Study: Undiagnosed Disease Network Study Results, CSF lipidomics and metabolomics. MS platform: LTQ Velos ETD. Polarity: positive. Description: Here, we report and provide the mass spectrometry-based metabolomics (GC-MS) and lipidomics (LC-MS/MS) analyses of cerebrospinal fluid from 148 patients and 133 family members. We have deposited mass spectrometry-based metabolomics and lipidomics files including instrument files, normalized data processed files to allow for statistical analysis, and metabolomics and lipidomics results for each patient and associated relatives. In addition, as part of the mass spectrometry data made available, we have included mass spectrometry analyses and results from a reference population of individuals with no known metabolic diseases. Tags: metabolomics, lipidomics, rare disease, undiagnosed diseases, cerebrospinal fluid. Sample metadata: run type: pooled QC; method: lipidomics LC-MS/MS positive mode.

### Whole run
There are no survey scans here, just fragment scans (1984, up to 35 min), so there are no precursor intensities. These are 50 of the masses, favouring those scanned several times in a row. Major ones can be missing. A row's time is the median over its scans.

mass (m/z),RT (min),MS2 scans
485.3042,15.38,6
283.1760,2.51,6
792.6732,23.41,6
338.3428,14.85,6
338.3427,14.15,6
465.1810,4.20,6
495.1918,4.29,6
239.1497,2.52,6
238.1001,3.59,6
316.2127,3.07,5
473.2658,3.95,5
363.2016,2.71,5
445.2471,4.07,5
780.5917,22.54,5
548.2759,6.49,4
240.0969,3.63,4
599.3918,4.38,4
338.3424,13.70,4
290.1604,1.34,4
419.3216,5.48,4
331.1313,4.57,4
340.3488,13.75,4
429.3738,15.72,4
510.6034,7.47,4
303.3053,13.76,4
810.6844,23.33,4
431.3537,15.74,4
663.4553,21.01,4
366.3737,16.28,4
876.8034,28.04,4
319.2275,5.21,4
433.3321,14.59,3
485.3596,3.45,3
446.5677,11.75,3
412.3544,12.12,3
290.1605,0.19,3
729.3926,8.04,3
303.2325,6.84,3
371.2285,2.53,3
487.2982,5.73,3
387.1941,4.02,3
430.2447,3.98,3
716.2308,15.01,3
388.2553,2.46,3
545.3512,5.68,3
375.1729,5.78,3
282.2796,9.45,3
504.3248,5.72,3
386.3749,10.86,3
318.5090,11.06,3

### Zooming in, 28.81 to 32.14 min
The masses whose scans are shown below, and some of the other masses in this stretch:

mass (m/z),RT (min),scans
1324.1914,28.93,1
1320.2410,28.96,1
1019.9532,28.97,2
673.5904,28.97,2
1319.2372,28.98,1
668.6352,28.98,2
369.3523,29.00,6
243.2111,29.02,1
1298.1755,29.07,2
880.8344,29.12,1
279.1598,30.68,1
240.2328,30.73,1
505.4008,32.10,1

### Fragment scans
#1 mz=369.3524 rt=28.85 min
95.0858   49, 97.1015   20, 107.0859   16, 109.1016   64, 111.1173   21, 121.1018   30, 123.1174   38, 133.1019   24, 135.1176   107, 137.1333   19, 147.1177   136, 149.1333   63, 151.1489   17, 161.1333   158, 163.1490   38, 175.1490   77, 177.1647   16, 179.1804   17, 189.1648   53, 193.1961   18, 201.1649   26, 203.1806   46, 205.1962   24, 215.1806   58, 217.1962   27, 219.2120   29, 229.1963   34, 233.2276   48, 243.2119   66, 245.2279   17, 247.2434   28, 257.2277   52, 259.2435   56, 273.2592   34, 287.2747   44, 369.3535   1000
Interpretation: Ion formula C27H45+; adduct and structure open. Class: Steroids and steroid derivatives.
Peak assignments: 95.0858 C7H11+; 97.1015 C7H13+; 107.0859 C8H11+; 109.1016 C8H13+; 111.1173 C8H15+; 121.1018 C9H13+; 123.1174 C9H15+; 133.1019 C10H13+; 135.1176 C10H15+; 137.1333 C10H17+; 147.1177 C11H15+; 149.1333 C11H17+; 151.1489 C11H19+; 161.1333 C12H17+; 163.1490 C12H19+; 175.1490 C13H19+; 177.1647 C13H21+; 179.1804 C13H23+; 189.1648 C14H21+; 193.1961 C14H25+; 201.1649 C15H21+; 203.1806 C15H23+; 205.1962 C15H25+; 215.1806 C16H23+; 217.1962 C16H25+; 219.2120 C16H27+; 229.1963 C17H25+; 233.2276 C17H29+; 243.2119 C18H27+; 245.2279 C18H29+; 247.2434 C18H31+; 257.2277 C19H29+; 259.2435 C19H31+; 273.2592 C20H33+ (C7H12 lost); 287.2747 C21H35+ (C6H10 lost); 369.3535 C27H45+ (precursor)

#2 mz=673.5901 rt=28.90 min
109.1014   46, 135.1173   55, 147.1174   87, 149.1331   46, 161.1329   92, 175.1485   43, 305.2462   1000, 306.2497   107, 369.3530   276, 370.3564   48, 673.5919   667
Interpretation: Ion C45H78NaO2+, likely [M+Na]+ of C45H78O2; structure open. Class: Steroids and steroid derivatives.
Peak assignments: 109.1014 C8H13+; 135.1173 C10H15+; 147.1174 C11H15+; 149.1331 C11H17+; 161.1329 C12H17+; 175.1485 C13H19+; 305.2462 C18H34NaO2+; 369.3530 C27H45+; 673.5919 C45H78NaO2+ (precursor)

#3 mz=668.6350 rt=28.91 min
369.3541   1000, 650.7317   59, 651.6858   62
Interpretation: Comes out with scan 2, and the two masses fit one molecule, C45H78O2, as [M+Na]+ there and [M+NH4]+ here. [M+NH4]+ of CE 18:1, C45H78O2 (rule-based lipid annotation). The chain is known only by its carbons and double bonds.

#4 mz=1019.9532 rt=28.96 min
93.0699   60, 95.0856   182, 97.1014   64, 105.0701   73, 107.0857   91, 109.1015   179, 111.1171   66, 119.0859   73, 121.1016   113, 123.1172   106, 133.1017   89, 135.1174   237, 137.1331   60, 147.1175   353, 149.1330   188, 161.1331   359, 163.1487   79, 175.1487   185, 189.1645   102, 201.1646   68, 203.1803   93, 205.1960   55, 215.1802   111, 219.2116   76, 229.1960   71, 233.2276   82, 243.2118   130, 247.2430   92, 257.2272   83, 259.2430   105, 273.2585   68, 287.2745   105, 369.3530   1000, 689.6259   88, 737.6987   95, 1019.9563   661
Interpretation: Fragments with one fitting formula: 163.1487 C12H19+, 161.1331 C12H17+, 149.1330 C11H17+, 147.1175 C11H15+, 137.1331 C10H17+, 135.1174 C10H15+, 133.1017 C10H13+, 123.1172 C9H15+, 121.1016 C9H13+, 119.0859 C9H11+, 111.1171 C8H15+, 109.1015 C8H13+, 107.0857 C8H11+, 105.0701 C8H9+, 97.1014 C7H13+, 95.0856 C7H11+, 93.0699 C7H9+.

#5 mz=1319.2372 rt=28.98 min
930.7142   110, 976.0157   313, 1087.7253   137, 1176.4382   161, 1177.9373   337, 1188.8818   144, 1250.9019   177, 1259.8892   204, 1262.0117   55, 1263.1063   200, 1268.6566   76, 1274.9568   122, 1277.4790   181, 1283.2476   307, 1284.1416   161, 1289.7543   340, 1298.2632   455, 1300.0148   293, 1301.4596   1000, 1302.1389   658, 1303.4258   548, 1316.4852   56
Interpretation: Tentative composition C90H160NO4+. This ion alone may not settle the call.

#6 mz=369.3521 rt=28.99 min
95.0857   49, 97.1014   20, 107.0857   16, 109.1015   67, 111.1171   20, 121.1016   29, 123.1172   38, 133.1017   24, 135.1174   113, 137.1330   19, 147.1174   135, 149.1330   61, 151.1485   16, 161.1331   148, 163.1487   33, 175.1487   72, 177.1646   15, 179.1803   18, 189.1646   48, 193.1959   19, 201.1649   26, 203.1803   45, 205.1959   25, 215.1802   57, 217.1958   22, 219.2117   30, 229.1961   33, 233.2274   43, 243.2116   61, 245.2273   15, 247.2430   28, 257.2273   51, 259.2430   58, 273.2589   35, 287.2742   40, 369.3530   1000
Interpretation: Ion formula C27H45+; adduct and structure open. Class: Steroids and steroid derivatives.
Peak assignments: 95.0857 C7H11+; 97.1014 C7H13+; 107.0857 C8H11+; 109.1015 C8H13+; 111.1171 C8H15+; 121.1016 C9H13+; 123.1172 C9H15+; 133.1017 C10H13+; 135.1174 C10H15+; 137.1330 C10H17+; 147.1174 C11H15+; 149.1330 C11H17+; 151.1485 C11H19+; 161.1331 C12H17+; 163.1487 C12H19+; 175.1487 C13H19+; 177.1646 C13H21+; 179.1803 C13H23+; 189.1646 C14H21+; 193.1959 C14H25+; 201.1649 C15H21+; 203.1803 C15H23+; 205.1959 C15H25+; 215.1802 C16H23+; 217.1958 C16H25+; 219.2117 C16H27+; 229.1961 C17H25+; 233.2274 C17H29+; 243.2116 C18H27+; 245.2273 C18H29+; 247.2430 C18H31+; 257.2273 C19H29+; 259.2430 C19H31+; 273.2589 C20H33+ (C7H12 lost); 287.2742 C21H35+ (C6H10 lost); 369.3530 C27H45+ (precursor)

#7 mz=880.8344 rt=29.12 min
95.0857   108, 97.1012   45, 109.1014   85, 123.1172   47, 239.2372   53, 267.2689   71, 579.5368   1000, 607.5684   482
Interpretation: Level 3: TG 52:0 | C55H106O6 | [M+NH4]+.
Peak assignments: 95.0857 C7H11+; 97.1012 C7H13+; 109.1014 C8H13+; 123.1172 C9H15+; 239.2372 C16H31O+; 267.2689 C18H35O+; 579.5368 C37H71O4+; 607.5684 C39H75O4+

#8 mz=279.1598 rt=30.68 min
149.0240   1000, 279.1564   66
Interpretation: Ion C16H23O4+, likely [M+H]+ of C16H22O4; structure open. Class: Benzene and substituted derivatives.
Peak assignments: 149.0240 C8H5O3+

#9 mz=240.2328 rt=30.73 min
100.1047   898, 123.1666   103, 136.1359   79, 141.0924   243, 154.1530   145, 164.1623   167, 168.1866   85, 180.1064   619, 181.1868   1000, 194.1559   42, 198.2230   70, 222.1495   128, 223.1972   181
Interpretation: Tentative composition C15H30NO+. This scan alone may not settle the call.

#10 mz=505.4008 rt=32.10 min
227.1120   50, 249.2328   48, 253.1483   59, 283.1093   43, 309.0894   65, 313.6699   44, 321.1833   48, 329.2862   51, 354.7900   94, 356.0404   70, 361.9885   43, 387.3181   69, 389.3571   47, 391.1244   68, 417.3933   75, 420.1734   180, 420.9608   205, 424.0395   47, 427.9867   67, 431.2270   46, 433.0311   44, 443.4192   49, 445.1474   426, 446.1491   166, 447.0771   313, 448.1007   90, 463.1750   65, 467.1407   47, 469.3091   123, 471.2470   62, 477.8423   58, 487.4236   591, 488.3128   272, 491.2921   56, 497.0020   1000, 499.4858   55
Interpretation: Tentative composition C30H53N2O4+. This scan alone may not settle the call.

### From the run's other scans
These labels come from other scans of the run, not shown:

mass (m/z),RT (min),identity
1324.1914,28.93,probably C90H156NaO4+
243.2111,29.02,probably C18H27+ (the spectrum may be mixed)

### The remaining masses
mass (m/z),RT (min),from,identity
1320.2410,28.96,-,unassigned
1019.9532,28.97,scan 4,unassigned
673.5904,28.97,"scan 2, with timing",probably [M+Na]+ of the molecule that gives 668.6352 (CE 18:1)
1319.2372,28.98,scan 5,tentatively C90H160NO4+
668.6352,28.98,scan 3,"CE 18:1, C45H78O2 [M+NH4]+"
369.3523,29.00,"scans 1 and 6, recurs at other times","C27H45+ (perhaps background, or a peak's tail)"
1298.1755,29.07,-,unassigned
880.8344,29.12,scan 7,"TG 52:0, C55H106O6 [M+NH4]+"
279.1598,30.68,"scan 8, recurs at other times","probably C16H22O4 [M+H]+ (perhaps background, or a peak's tail)"
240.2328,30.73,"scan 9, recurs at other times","tentatively C15H30NO+ (perhaps background, or a peak's tail)"
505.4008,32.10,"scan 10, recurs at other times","tentatively C30H53N2O4+ (perhaps background, or a peak's tail)"

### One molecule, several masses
- At 28.98 min, 2 masses probably come from one molecule, CE 18:1 (C45H78O2): 668.6352 [M+NH4]+ and 673.5904 [M+Na]+.